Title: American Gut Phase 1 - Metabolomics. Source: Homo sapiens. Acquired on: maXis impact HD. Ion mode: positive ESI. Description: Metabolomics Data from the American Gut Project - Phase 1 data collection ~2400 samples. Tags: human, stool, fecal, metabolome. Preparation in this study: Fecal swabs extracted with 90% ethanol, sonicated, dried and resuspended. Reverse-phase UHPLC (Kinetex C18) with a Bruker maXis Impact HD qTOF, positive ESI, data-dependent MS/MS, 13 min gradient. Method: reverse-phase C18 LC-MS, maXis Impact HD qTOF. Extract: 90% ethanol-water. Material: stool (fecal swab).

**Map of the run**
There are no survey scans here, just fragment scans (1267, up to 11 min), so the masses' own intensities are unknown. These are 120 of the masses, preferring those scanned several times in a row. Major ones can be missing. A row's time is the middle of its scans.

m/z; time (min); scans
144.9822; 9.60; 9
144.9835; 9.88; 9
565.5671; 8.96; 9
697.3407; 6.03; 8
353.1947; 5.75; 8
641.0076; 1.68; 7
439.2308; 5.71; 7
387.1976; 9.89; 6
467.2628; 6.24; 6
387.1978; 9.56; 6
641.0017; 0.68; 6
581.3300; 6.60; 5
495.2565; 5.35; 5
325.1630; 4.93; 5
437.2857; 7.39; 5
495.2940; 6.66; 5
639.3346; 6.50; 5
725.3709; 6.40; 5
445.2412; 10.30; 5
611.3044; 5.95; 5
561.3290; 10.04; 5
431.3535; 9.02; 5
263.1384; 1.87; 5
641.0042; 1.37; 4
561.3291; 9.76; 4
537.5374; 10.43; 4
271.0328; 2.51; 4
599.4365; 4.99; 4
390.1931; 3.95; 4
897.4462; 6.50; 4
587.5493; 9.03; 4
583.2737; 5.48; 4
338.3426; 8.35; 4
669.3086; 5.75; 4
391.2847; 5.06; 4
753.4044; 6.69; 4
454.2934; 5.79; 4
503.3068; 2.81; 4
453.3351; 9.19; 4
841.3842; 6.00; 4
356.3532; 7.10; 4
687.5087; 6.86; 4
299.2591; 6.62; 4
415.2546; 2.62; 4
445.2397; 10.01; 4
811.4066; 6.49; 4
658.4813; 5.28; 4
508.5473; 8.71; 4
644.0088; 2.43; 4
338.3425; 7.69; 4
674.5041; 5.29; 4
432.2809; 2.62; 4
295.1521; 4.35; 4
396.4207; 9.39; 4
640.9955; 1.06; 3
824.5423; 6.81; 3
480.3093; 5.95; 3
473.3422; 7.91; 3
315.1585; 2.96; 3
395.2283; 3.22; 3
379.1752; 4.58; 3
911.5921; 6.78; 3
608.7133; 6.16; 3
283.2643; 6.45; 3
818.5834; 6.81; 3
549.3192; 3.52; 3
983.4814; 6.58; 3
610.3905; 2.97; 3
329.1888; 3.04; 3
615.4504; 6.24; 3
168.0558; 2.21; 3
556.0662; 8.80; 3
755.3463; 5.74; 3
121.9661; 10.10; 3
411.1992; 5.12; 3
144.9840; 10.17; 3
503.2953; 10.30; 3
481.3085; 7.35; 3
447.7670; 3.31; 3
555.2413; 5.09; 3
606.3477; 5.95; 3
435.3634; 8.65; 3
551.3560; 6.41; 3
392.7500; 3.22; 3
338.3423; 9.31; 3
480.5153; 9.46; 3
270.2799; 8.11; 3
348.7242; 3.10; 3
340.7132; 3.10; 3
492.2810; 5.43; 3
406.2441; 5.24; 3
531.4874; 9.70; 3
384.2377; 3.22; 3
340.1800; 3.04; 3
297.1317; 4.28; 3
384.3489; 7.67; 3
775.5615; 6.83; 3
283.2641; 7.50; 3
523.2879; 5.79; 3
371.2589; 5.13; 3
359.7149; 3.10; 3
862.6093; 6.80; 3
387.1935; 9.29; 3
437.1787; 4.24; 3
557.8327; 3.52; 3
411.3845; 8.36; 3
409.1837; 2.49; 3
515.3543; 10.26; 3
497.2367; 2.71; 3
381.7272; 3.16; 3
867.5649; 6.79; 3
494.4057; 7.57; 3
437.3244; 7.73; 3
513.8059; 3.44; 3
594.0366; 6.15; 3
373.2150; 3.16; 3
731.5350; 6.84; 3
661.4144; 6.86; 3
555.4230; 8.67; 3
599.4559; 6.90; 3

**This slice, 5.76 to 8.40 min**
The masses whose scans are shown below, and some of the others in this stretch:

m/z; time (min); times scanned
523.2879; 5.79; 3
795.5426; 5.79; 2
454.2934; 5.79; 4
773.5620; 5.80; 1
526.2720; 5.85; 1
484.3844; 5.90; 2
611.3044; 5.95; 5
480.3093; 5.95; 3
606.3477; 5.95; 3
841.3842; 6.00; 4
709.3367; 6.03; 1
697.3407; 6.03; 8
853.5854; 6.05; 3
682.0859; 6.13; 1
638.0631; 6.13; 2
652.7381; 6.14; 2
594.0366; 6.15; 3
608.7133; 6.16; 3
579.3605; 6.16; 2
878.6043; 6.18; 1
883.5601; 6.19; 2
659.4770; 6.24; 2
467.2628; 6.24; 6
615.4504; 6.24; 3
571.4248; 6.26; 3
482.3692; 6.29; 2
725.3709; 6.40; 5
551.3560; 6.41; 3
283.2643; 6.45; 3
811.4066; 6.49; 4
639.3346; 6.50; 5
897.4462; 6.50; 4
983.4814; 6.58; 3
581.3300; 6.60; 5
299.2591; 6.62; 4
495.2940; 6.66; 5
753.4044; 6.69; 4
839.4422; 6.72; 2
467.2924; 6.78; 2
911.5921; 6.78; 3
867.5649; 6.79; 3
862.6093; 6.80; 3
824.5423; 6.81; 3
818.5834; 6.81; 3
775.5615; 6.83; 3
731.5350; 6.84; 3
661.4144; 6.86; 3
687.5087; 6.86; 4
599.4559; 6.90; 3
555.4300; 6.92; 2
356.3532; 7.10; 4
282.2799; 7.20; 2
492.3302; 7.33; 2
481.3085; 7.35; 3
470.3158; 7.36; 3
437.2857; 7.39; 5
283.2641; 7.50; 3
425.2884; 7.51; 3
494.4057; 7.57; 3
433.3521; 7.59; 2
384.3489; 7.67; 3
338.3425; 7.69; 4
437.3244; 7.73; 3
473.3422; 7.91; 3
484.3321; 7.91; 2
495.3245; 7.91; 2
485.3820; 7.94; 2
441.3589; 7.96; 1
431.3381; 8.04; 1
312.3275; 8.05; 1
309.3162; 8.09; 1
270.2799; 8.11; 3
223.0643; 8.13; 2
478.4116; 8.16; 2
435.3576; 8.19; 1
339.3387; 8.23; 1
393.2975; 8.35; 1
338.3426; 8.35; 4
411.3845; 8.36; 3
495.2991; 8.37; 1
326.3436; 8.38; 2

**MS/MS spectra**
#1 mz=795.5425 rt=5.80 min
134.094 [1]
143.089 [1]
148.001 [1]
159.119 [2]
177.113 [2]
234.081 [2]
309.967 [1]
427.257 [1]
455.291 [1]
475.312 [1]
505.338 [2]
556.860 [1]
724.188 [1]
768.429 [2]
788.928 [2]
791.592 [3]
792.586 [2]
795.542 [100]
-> Best ion formula, uncertain: C39H80NaO14+. Another ion of the same compound would help confirm this.

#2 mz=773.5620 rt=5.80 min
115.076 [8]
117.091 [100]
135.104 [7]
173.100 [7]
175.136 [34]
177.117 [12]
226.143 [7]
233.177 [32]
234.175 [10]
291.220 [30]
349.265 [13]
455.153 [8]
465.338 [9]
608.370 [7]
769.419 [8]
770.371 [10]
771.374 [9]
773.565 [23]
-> Best ion formula, uncertain: C39H81O14+. A better scan would help confirm this.

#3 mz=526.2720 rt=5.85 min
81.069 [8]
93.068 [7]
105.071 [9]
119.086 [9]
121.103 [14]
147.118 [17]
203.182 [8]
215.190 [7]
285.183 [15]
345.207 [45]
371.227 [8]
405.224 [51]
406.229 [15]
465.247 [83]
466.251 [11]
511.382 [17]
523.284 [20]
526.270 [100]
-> Small ions: 119.086 C9H11+, 81.069 C6H9+.

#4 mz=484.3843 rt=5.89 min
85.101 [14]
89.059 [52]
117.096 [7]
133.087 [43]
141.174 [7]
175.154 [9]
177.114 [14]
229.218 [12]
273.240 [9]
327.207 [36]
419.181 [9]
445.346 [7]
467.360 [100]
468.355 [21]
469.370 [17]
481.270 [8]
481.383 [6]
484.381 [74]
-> Best ion formula, uncertain: C24H54NO8+. A better scan would help confirm this.

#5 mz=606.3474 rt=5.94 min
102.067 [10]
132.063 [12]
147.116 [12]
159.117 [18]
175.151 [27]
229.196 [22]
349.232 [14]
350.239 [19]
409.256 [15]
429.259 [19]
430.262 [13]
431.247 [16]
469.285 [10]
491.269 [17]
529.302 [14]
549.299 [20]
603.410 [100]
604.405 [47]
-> Best ion formula, uncertain: C29H52NO12+. A better scan would help confirm this.

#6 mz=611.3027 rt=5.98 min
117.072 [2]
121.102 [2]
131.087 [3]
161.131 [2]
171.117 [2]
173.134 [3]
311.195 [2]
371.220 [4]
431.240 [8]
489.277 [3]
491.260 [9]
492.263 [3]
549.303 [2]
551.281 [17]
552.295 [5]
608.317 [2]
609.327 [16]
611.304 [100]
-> Best ion formula, uncertain: C29H48NaO12+. A better scan would help confirm this.
Annotated peaks: 611.304 C29H48NaO12+ (precursor); 552.295 C29H44O10+•; 551.281 C27H44NaO10+ loss of C2H4O2; 549.303 C28H46NaO9+ loss of CH2O3; 431.240 C23H36NaO6+; 371.220 C21H32NaO4+; 171.117 C13H15+; 161.131 C12H17+; 121.102 C9H13+

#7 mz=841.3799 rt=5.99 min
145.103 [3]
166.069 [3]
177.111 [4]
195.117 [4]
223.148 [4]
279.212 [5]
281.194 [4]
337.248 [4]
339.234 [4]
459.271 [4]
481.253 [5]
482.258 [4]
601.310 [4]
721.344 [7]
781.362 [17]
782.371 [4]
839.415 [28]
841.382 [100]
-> Best ion formula, uncertain: C39H62NaO18+. Another ion of the same compound would help confirm this.

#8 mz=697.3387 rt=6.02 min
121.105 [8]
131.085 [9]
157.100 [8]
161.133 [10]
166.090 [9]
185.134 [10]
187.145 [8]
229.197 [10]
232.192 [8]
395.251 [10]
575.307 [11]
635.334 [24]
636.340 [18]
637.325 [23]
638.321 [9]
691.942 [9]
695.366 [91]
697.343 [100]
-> Best ion formula, uncertain: C33H54NaO14+. A better scan would help confirm this.

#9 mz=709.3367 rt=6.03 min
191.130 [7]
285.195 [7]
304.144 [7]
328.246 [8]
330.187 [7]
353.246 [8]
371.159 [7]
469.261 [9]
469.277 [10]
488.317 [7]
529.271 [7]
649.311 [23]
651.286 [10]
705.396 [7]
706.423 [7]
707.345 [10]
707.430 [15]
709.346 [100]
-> Neutral losses: C2H4O2 to 649.311, C6H12O6 to 529.271.

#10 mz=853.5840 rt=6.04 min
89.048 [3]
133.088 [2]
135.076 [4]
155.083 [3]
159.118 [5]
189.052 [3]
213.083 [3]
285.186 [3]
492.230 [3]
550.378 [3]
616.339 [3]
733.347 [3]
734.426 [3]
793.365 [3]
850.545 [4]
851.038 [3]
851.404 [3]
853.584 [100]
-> Best ion formula, uncertain: C42H86NaO15+. Another ion of the same compound would help confirm this.

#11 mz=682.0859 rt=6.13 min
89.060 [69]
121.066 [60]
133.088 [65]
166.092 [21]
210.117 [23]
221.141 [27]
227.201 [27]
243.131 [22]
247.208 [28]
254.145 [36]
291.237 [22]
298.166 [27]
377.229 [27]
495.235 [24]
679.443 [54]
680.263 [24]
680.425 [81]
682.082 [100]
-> Small ions: 121.066 C8H9O+, 89.060 C4H9O2+.

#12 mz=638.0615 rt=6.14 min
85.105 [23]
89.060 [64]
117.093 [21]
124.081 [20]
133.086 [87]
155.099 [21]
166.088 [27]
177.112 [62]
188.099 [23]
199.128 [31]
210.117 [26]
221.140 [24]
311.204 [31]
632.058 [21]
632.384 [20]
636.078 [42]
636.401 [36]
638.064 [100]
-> Small ions: 133.086 C6H13O3+, 89.060 C4H9O2+.

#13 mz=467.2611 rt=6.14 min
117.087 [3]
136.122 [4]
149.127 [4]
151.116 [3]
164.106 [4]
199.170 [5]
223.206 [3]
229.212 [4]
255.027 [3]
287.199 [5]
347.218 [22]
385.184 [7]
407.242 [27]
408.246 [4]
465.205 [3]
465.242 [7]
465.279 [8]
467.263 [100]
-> Best ion formula, uncertain: C23H40NaO8+.
Annotated peaks: 467.263 C23H40NaO8+ (precursor); 347.218 C19H32NaO4+; 287.199 C17H28NaO2+; 223.206 C15H27O+; 199.170 C12H23O2+

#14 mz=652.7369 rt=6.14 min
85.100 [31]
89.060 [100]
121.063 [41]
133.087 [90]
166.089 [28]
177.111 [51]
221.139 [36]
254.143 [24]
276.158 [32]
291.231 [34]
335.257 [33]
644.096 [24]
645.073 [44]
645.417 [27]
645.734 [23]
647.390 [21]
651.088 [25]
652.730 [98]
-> Small ions: 89.060 C4H9O2+, 85.100 C6H13+.

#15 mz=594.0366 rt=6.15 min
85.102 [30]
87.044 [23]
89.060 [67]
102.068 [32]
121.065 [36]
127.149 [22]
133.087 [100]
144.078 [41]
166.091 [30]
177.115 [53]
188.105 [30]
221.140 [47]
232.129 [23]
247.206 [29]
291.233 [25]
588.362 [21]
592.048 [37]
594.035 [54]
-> Small ions: 121.065 C8H9O+, 89.060 C4H9O2+, 87.044 C4H7O2+, 85.102 C6H13+.

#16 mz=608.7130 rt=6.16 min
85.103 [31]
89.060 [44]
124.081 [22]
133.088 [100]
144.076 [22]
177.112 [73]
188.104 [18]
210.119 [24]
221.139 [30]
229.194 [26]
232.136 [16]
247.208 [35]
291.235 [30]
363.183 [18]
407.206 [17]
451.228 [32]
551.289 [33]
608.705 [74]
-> Small ions: 144.076 C5H10N3O2+, 89.060 C4H9O2+.

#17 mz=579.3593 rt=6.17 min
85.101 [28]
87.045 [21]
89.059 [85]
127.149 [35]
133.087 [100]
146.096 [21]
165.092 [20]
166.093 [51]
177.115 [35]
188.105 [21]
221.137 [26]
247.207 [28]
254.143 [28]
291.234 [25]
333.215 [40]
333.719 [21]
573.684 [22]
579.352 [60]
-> Small ions: 146.096 C10H12N+, 89.059 C4H9O2+, 87.045 C4H7O2+, 85.101 C6H13+.

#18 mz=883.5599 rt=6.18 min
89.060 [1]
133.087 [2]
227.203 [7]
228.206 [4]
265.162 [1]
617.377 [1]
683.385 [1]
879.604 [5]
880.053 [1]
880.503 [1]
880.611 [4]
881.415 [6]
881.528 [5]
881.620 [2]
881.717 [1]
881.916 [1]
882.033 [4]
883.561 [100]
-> Best ion formula, uncertain: C42H84NaO17+.

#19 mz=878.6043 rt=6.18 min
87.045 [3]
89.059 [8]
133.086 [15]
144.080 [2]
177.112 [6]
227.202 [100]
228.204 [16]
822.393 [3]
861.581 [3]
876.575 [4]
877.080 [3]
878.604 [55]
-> Best ion formula, uncertain: C42H88NO17+. Another ion of the same compound would help confirm this.

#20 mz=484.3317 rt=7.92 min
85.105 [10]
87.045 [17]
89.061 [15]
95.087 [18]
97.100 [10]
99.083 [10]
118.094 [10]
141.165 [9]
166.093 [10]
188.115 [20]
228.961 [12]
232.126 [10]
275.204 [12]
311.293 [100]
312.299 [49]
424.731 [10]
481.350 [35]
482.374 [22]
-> Small ions: 97.100 C7H13+, 87.045 C4H7O2+.

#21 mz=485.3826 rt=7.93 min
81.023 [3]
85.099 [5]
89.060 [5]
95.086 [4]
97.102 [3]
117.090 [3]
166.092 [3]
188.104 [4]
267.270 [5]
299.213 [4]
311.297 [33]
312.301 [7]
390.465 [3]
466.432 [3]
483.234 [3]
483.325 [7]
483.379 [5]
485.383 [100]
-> Best ion formula, uncertain: C28H53O6+. A better scan would help confirm this.

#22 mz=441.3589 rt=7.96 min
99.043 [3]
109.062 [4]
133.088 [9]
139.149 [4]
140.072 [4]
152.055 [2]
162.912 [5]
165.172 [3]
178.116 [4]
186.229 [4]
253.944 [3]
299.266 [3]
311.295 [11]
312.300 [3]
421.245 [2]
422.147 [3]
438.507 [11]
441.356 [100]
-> Best ion formula, uncertain: C26H49O5+. A better scan would help confirm this.

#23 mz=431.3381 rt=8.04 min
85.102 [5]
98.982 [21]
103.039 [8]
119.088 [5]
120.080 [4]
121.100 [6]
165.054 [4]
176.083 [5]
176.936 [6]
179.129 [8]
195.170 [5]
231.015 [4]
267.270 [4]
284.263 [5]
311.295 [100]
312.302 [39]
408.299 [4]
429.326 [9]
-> Likely formula C24H46O6 ([M+H]+, ion C24H47O6+).
Chance of each structure for C24H46O6 [M+H]+: 2-[2-(2-octadecanoyloxyethoxy)ethoxy]acetic acid, CCCCCCCCCCCCCCCCCC(=O)OCCOCCOCC(=O)O, p=0.48; Sorbitan stearate, CCCCCCCCCCCCCCCCCC(=O)OCC(O)C1OCC(O)C1O, p=0.05; something else, p=0.47
Annotated peaks: 311.295 C20H39O2+; 165.054 C9H9O3+; 121.100 C9H13+; 103.039 C4H7O3+; 85.102 C6H13+

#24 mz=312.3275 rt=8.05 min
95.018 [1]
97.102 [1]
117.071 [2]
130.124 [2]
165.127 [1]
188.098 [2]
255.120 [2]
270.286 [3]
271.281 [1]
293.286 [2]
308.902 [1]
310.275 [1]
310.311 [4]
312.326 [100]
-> Best ion formula, uncertain: C20H42NO+. A better scan would help confirm this.

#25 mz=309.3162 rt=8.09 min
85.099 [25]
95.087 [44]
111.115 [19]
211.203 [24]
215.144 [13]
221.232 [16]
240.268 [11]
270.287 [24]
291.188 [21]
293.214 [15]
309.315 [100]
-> Composition C21H41O+; not identified further. A better scan would help confirm this.

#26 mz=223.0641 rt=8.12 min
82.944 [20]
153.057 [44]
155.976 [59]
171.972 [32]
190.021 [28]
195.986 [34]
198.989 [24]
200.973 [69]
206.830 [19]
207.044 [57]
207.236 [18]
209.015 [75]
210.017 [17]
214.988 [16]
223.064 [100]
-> Likely siloxane background ion. A better scan would help confirm this.

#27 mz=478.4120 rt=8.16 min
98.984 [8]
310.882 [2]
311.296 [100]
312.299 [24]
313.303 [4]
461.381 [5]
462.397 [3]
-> Composition C26H56NO6+; not identified further. Some main peaks are unassigned, so the spectrum may be mixed.

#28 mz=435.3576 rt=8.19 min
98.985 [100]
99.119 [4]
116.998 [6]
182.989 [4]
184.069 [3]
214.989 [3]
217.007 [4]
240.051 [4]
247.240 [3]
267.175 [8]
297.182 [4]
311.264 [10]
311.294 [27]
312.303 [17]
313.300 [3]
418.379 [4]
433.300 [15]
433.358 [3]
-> Composition C24H52O4P+; not identified further. A better scan would help confirm this.

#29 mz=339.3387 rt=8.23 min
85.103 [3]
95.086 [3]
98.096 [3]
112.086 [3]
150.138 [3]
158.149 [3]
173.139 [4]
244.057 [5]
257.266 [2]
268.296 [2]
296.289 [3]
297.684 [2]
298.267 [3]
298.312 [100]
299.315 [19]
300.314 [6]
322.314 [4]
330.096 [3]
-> Ranked ion formulas (unconfirmed): C21H43N2O+ 0.36.

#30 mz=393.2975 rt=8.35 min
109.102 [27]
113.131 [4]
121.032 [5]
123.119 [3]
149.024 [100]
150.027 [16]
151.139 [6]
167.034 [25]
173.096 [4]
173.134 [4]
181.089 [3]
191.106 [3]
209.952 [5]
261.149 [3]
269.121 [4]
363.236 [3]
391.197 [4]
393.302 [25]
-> Best ion formula, uncertain: C24H41O4+. A better scan would help confirm this.

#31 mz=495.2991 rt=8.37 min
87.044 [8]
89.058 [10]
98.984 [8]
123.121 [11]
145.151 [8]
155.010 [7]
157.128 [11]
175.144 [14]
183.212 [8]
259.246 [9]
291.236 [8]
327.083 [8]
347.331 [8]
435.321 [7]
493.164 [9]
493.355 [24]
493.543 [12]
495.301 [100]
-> Composition C29H45NaO3P+; not identified further. Another ion of the same compound would help confirm this.

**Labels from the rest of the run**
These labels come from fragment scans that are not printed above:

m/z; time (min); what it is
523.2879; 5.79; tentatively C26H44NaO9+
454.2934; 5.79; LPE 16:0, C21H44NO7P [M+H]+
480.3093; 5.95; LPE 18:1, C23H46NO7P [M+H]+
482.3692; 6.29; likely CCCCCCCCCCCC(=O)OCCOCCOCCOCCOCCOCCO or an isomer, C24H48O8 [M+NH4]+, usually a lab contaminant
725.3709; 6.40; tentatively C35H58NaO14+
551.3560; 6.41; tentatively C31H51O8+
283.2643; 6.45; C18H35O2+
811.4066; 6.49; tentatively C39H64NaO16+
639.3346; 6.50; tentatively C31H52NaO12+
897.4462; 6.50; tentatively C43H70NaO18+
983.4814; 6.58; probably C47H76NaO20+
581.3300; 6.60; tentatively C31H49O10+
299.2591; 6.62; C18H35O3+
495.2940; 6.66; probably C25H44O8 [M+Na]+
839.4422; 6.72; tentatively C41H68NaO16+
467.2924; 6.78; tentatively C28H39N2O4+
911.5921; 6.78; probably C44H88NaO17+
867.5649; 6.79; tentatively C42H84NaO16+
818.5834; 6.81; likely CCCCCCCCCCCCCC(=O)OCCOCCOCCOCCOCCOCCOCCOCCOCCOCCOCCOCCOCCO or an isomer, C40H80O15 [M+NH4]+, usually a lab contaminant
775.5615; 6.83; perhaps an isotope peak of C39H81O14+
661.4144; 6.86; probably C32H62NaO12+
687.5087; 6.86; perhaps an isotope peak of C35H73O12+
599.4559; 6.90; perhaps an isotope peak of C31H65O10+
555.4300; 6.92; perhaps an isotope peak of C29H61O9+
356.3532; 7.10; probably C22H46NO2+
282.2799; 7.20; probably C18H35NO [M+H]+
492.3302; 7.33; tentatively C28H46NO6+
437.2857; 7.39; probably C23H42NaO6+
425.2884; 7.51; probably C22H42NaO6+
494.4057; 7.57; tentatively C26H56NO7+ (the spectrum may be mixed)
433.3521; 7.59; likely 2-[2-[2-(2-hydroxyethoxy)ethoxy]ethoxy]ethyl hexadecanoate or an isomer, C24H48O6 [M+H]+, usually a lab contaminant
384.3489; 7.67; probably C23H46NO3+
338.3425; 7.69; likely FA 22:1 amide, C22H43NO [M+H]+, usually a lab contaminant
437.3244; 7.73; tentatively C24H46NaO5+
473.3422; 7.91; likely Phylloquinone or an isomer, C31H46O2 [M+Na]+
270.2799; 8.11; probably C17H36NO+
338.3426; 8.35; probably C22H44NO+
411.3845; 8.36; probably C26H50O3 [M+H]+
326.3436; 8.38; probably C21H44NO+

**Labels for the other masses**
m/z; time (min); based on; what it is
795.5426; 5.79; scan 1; tentatively C39H80NaO14+
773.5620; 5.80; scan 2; tentatively C39H81O14+
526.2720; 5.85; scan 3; unassigned
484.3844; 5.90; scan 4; tentatively C24H54NO8+
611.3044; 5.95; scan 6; tentatively C29H48NaO12+
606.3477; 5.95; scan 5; tentatively C29H52NO12+
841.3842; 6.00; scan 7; tentatively C39H62NaO18+
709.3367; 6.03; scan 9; unassigned
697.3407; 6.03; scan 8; tentatively C33H54NaO14+
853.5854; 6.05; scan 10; tentatively C42H86NaO15+
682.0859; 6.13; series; probably an ethoxylated polymer, in a series with steps of C2H4O
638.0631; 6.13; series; probably an ethoxylated polymer, in a series with steps of C2H4O
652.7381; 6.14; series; probably an ethoxylated polymer, in a series with steps of C2H4O
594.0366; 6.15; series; probably an ethoxylated polymer, in a series with steps of C2H4O
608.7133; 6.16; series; probably an ethoxylated polymer, in a series with steps of C2H4O
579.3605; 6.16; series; probably an ethoxylated polymer, in a series with steps of C2H4O
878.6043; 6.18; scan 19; tentatively C42H88NO17+
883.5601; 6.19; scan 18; tentatively C42H84NaO17+
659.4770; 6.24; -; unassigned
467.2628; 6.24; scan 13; tentatively C23H40NaO8+
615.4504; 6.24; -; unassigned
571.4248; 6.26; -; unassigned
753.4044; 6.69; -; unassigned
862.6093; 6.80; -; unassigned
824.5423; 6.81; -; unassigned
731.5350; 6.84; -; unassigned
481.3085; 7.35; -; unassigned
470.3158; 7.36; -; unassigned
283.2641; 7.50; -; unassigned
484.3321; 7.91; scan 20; unassigned
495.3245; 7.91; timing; probably [M+2Na-H]+ of the molecule that gives 473.3422 (likely Phylloquinone or an isomer)
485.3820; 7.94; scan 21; tentatively C28H53O6+
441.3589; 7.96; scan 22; tentatively C26H49O5+
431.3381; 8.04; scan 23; probably C24H46O6 [M+H]+
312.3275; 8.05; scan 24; tentatively C20H42NO+
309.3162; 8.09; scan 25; probably C21H41O+
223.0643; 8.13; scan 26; probably a siloxane background ion
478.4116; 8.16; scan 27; probably C26H56NO6+ (the spectrum may be mixed)
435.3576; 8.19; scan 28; probably C24H52O4P+
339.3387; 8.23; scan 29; unassigned
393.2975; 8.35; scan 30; tentatively C24H41O4+
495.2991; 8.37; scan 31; probably C29H45NaO3P+

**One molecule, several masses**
- At 7.91 min, 2 masses probably come from one molecule, likely Phylloquinone or an isomer (C31H46O2): 473.3422 [M+Na]+ and 495.3245 [M+2Na-H]+.